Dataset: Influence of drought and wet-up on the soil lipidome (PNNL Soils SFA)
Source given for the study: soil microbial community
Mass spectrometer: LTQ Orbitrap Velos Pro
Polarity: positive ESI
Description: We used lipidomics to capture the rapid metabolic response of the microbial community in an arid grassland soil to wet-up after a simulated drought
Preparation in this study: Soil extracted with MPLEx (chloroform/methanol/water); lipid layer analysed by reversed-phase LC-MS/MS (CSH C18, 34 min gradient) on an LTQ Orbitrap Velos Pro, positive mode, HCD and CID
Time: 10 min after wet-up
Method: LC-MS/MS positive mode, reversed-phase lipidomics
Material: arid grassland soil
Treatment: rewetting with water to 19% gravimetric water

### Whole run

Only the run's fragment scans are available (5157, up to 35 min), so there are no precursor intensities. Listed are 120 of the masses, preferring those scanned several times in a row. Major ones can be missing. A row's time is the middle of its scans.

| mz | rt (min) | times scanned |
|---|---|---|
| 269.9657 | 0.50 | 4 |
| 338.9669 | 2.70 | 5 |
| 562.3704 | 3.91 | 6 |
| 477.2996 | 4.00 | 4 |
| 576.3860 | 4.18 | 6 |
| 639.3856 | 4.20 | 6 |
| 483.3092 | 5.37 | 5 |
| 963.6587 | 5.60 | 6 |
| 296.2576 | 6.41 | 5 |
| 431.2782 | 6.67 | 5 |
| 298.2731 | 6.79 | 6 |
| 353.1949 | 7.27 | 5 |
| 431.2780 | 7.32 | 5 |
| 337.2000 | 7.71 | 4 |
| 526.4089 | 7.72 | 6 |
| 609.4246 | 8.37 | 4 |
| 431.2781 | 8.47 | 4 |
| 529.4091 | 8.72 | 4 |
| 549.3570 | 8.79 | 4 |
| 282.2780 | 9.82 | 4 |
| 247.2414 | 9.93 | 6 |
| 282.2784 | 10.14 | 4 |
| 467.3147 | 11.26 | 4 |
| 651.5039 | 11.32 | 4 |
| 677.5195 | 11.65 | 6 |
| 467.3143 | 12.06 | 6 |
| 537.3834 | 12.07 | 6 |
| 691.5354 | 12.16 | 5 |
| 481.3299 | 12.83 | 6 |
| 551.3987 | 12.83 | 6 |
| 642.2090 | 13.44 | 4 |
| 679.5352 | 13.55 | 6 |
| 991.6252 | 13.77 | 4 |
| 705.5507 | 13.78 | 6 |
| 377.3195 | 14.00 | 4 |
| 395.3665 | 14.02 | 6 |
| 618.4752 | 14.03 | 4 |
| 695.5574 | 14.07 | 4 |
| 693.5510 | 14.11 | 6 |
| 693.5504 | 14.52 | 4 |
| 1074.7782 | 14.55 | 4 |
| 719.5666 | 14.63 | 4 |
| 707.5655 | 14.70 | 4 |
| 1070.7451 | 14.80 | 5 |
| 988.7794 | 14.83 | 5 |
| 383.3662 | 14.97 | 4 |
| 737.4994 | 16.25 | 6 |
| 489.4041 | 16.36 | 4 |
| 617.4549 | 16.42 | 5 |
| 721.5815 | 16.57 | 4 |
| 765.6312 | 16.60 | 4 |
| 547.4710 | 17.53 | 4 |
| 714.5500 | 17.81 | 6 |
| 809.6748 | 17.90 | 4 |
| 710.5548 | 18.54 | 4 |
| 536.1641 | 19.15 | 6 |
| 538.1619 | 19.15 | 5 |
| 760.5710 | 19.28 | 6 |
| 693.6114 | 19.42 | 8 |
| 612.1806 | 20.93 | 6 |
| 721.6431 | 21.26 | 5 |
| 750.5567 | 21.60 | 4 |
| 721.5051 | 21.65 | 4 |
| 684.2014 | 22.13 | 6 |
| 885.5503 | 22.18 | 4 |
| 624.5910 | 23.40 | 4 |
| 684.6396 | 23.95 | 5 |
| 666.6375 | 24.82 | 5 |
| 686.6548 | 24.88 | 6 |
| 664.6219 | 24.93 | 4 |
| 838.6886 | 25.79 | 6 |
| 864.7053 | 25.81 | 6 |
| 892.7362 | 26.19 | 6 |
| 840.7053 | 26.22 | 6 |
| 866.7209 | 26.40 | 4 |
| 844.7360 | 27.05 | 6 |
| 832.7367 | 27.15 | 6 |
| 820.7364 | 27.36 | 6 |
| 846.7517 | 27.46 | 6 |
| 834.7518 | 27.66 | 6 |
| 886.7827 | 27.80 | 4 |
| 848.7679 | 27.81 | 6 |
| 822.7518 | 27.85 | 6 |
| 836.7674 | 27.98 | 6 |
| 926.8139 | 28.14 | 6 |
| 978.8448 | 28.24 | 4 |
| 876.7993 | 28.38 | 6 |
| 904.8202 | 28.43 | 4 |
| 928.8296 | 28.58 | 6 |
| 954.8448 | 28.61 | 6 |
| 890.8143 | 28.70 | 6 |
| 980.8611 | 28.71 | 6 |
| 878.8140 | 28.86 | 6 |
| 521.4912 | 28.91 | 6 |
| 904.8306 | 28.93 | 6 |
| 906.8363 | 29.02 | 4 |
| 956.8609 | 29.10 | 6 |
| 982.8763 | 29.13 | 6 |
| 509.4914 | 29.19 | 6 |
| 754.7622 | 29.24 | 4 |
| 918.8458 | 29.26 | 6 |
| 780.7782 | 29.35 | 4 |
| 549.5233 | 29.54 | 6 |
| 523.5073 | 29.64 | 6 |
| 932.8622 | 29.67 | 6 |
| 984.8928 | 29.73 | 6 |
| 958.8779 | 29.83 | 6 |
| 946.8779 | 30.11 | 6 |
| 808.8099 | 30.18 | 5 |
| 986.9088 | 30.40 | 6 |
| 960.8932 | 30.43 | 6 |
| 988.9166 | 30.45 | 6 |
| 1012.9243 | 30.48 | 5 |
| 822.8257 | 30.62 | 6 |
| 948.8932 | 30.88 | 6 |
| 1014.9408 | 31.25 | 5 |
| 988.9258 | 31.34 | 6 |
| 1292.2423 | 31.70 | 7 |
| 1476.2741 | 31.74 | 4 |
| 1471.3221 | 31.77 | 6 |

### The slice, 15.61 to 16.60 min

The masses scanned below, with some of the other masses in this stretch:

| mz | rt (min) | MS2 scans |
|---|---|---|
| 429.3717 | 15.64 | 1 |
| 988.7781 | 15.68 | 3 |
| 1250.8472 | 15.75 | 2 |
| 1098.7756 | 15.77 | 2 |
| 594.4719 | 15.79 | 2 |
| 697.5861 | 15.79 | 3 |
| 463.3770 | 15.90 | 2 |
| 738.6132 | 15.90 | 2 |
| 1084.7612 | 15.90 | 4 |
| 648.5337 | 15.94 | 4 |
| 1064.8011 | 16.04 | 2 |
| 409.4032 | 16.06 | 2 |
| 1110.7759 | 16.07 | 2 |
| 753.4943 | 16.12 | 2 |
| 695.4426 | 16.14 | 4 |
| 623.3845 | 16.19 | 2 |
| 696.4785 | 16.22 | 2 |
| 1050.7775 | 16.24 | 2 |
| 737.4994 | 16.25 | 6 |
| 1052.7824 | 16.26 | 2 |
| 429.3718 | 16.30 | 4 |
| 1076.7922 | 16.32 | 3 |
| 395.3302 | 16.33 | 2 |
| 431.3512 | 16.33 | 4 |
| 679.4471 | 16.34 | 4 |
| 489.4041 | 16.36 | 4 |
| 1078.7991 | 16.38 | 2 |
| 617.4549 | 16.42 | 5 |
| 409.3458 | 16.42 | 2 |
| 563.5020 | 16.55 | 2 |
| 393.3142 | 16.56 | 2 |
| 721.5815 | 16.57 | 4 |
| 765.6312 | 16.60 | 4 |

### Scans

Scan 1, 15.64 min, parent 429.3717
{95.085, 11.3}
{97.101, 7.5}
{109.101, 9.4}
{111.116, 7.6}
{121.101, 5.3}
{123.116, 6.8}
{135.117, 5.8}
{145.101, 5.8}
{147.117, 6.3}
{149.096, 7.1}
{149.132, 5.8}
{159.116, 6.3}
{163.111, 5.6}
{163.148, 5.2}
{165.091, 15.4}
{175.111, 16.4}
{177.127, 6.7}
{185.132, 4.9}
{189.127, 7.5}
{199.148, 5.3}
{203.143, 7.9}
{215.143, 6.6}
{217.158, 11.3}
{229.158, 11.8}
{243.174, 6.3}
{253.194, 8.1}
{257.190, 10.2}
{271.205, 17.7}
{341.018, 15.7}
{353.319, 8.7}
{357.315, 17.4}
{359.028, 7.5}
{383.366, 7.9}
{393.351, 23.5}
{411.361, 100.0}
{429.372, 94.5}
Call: C29H49O2+; most likely C29H48O2 as [M+H]+. No structure assigned. Confidence 0.78.
Ranked candidates for C29H48O2 [M+H]+:
CCC(CCC(C)C1CCC2C3C(=O)C=C4CC(O)CCC4(C)C3CCC12C)C(C)C (0.12)
CCC(CCC(C)C1CCC2C3C(C=O)=C4CC(O)CCC4(C)C3CCC12C)C(C)C (0.08)
Stigmastane-3,6-dione, CCC(CCC(C)C1CCC2C3CC(=O)C4CC(=O)CCC4(C)C3CCC12C)C(C)C (0.04)
none of these (0.76)
Annotated peaks:
95.085 C7H11+
97.101 C7H13+
109.101 C8H13+
111.116 C8H15+
121.101 C9H13+
123.116 C9H15+
135.117 C10H15+
145.101 C11H13+
147.117 C11H15+
149.096 C10H13O+
149.132 C11H17+
159.116 C12H15+
163.111 C11H15O+
163.148 C12H19+
165.091 C10H13O2+
175.111 C12H15O+
177.127 C12H17O+
185.132 C14H17+
189.127 C13H17O+
199.148 C15H19+
203.143 C14H19O+
215.143 C15H19O+
217.158 C15H21O+
229.158 C16H21O+
243.174 C17H23O+
257.190 C18H25O+
271.205 C19H27O+
353.319 C26H41+
357.315 C25H41O+
383.366 C28H47+
393.351 C29H45+
411.361 C29H47O+
429.372 precursor

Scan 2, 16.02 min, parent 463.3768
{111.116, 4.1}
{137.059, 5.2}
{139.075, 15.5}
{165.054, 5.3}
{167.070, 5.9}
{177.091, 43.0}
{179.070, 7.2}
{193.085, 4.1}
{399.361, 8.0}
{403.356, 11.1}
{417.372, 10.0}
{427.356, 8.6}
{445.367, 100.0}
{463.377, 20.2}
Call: C29H51O4+; most likely C29H50O4 as [M+H]+. No structure assigned. Confidence 0.86.
Ranked candidates for C29H50O4 [M+H]+:
CC1=C(C)C(=O)C2(CCC(C)(O)CCCC(C)CCCC(C)CCCC(C)C)OC2(C)C1=O (0.12)
Alpha-Tocospiro A, CC(=O)C1(O)C(C)=C(C)C(=O)C12CCC(C)(CCCC(C)CCCC(C)CCCC(C)C)O2 (0.11)
CC1=C(CCC(C)(O)CCCC(C)CCCC(C)CCCC(C)C)C(=O)C2(C)OC2(C)C1=O (0.11)
CC(=O)C12OC(C)(CCCC(C)CCCC(C)CCCC(C)C)CCC1(O)C(=O)C(C)=C2C (0.05)
CC1=C2CCC(C)(CCCC(C)CCCC(C)CCCC(C)C)OC23OC3(C)C(C)(O)C1=O (0.03)
none of these (0.58)
Annotated peaks:
111.116 C8H15+
137.059 C8H9O2+
139.075 C8H11O2+
165.054 C9H9O3+
167.070 C9H11O3+
177.091 C11H13O2+
179.070 C10H11O3+
193.085 C11H13O3+
399.361 C28H47O+
403.356 C27H47O2+
417.372 C28H49O2+
427.356 C29H47O2+
445.367 C29H49O3+
463.377 precursor

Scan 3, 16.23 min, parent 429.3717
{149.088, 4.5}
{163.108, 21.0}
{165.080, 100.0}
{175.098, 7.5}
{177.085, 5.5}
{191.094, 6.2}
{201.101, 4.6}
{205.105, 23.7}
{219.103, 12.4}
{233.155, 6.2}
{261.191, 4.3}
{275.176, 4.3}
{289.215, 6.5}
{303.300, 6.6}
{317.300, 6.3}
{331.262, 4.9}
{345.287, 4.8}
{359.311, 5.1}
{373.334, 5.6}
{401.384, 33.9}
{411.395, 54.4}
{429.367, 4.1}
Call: Composition C29H49O2+; not identified further. A better scan would help confirm this. Much of the strong signal is not assigned to this ion.

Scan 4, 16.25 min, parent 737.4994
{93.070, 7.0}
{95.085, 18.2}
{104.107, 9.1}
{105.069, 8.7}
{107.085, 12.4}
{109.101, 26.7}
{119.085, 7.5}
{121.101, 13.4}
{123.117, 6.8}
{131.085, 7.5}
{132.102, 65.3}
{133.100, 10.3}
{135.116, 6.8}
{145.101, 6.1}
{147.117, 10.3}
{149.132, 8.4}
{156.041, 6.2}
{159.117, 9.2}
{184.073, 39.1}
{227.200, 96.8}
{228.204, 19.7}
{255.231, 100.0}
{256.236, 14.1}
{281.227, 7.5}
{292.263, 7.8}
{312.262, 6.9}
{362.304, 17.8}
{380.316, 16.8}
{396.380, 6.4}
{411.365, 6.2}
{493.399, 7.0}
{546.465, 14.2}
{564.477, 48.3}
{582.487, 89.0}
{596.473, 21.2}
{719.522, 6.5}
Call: Small ions: 159.117 C12H15+, 149.132 C11H17+, 147.117 C11H15+, 145.101 C11H13+, 135.116 C10H15+, 132.102 C6H14NO2+, 131.085 C10H11+, 123.117 C9H15+, 121.101 C9H13+, 119.085 C9H11+, 109.101 C8H13+, 107.085 C8H11+, 105.069 C8H9+, 104.107 C5H14NO+, 95.085 C7H11+, 93.070 C7H9+.

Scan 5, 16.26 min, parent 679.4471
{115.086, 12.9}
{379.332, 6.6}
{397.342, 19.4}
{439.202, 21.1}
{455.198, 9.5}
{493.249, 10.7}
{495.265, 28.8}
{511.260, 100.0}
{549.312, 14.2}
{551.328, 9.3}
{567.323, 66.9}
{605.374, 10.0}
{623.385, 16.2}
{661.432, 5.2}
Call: Best ion formula, uncertain: C42H64O5P+. Confidence 0.53.
Ranked candidates for C42H63O5P [M+H]+:
CC(C)(C)c1ccc(OP(=O)(Oc2ccc(C(C)(C)C)cc2C(C)(C)C)Oc2ccc(C(C)(C)CO)cc2C(C)(C)C)c(C(C)(C)C)c1 (in silico) (0.14)
none of these (0.86)
Annotated peaks:
379.332 C21H48O3P+
439.202 C26H32O4P+
455.198 C26H32O5P+
493.249 C30H38O4P+
495.265 C30H40O4P+
511.260 C30H40O5P+
549.312 C34H46O4P+
551.328 C34H48O4P+
567.323 C34H48O5P+
605.374 C38H54O4P+
623.385 C38H56O5P+

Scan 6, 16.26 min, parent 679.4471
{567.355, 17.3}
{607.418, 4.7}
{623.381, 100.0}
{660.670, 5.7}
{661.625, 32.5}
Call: Best ion formula, uncertain: C42H64O5P+. A better scan would help confirm this.

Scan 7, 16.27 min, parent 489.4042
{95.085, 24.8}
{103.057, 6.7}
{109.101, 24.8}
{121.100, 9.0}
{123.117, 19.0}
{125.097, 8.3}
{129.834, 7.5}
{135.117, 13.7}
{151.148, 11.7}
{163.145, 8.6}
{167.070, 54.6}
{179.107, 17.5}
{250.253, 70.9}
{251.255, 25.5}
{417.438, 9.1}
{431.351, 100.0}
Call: Best ion formula, uncertain: C30H53N2O3+. A better scan would help confirm this. Confidence 0.75.
Annotated peaks:
95.085 C7H11+
109.101 C8H13+
121.100 C9H13+
123.117 C9H15+
135.117 C10H15+
151.148 C11H19+
167.070 C9H11O3+
179.107 C11H15O2+
250.253 C17H32N+
431.351 C28H47O3+

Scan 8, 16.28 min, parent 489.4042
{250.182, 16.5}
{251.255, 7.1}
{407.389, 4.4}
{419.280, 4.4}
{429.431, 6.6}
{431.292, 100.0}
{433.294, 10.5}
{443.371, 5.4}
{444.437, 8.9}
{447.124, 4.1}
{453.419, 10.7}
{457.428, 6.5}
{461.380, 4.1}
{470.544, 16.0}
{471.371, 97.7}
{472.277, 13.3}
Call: Best ion formula, uncertain: C30H53N2O3+. A better scan would help confirm this.

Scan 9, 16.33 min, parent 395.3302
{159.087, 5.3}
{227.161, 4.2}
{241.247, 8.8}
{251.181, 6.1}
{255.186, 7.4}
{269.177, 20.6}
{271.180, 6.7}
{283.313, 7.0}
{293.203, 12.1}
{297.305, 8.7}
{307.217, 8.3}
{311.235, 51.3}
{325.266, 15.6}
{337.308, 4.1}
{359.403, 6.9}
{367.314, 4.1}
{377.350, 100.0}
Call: Composition C28H43O+; not identified further. A better scan would help confirm this. Much of the strong signal is not assigned to this ion.

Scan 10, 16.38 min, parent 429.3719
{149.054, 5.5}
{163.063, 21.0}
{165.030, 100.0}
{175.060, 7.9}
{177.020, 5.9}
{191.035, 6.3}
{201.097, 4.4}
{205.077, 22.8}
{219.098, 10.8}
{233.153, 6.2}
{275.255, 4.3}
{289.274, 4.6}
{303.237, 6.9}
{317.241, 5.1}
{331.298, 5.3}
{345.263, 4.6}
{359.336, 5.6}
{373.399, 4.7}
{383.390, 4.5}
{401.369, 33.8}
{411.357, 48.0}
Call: Best ion formula, uncertain: C29H49O2+. Much of the strong signal is not assigned to this ion.

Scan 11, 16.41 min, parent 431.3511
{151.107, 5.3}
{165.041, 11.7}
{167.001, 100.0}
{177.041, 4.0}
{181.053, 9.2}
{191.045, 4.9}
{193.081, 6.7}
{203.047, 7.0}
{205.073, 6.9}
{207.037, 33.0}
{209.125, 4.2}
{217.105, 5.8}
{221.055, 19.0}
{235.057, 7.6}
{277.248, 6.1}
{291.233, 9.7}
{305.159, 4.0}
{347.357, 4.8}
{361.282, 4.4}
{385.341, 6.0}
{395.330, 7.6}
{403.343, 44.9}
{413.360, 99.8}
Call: Composition C28H47O3+; not identified further. A better scan would help confirm this. Much of the strong signal is not assigned to this ion.

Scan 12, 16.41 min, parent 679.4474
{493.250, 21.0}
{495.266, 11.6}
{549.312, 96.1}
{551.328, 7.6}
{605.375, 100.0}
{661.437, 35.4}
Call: Neutral losses: H2O to 661.437. Candidate ion formulas, none certain: C49H59O2+ 0.44; C42H64O5P+ 0.39; C32H63N4O11+ 0.13.

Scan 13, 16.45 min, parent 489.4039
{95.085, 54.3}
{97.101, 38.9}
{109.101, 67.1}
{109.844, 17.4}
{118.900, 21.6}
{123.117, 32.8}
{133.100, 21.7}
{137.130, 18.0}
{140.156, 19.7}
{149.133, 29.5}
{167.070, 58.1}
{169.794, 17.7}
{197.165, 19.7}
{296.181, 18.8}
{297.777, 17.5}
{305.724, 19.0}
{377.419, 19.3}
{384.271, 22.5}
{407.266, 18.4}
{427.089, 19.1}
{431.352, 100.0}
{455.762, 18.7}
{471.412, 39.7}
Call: Best ion formula, uncertain: C30H53N2O3+. Confidence 0.68.
Annotated peaks:
95.085 C7H11+
97.101 C7H13+
109.101 C8H13+
123.117 C9H15+
133.100 C10H13+
149.133 C11H17+
167.070 C9H11O3+
431.352 C28H47O3+

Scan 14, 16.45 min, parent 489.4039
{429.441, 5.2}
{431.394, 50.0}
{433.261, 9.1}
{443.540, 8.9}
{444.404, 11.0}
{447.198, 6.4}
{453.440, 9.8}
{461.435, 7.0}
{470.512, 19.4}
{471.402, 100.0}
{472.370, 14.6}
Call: Best ion formula, uncertain: C30H53N2O3+. A better scan would help confirm this. Much of the strong signal is not assigned to this ion.

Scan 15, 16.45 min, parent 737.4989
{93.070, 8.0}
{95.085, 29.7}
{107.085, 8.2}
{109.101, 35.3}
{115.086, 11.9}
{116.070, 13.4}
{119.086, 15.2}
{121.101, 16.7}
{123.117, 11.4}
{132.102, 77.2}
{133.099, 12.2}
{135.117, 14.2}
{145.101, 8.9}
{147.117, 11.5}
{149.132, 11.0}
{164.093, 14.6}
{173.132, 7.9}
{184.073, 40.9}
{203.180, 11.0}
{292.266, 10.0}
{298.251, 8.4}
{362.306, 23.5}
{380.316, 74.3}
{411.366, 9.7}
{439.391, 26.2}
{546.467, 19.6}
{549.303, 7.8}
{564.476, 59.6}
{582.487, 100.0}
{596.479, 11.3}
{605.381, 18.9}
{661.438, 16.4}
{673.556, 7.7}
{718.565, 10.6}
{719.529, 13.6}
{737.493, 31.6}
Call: Neutral losses: C2H8NO4P to 596.479. Small ions: 173.132 C13H17+, 149.132 C11H17+, 147.117 C11H15+, 145.101 C11H13+, 135.117 C10H15+, 132.102 C6H14NO2+, 123.117 C9H15+, 121.101 C9H13+, 119.086 C9H11+, 116.070 C5H10NO2+, 115.086 C5H11N2O+, 109.101 C8H13+, 107.085 C8H11+, 95.085 C7H11+, 93.070 C7H9+.

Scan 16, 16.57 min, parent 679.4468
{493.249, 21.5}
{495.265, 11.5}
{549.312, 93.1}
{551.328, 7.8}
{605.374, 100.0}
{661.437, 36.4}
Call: Neutral losses: H2O to 661.437. Candidate ion formulas, none certain: C44H59N2O4+ 0.18.

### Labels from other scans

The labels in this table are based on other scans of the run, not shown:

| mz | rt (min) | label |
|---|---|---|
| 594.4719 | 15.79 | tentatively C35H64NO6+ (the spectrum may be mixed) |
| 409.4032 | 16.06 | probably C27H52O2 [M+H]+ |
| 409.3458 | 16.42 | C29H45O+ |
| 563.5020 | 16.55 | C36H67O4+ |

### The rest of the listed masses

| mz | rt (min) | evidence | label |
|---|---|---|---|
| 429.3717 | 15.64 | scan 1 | probably C29H48O2 [M+H]+ |
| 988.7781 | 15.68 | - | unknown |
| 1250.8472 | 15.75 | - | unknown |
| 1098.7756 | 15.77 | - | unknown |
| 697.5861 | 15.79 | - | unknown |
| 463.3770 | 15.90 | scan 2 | probably C29H50O4 [M+H]+ |
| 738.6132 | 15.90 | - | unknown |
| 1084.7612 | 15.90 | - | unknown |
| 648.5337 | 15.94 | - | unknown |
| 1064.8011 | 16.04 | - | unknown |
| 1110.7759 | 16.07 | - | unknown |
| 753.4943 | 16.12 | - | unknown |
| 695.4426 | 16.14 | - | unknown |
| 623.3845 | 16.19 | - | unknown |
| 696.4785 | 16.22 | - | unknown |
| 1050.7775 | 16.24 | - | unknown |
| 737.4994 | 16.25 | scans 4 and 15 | unknown |
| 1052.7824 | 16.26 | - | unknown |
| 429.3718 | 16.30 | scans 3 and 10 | probably C29H49O2+ (the spectrum may be mixed) |
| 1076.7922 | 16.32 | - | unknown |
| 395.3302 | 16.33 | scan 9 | probably C28H43O+ (the spectrum may be mixed) |
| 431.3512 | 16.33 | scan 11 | probably C28H47O3+ (the spectrum may be mixed) |
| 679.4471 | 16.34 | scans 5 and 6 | tentatively C42H64O5P+ |
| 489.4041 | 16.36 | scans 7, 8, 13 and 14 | tentatively C30H53N2O3+ |
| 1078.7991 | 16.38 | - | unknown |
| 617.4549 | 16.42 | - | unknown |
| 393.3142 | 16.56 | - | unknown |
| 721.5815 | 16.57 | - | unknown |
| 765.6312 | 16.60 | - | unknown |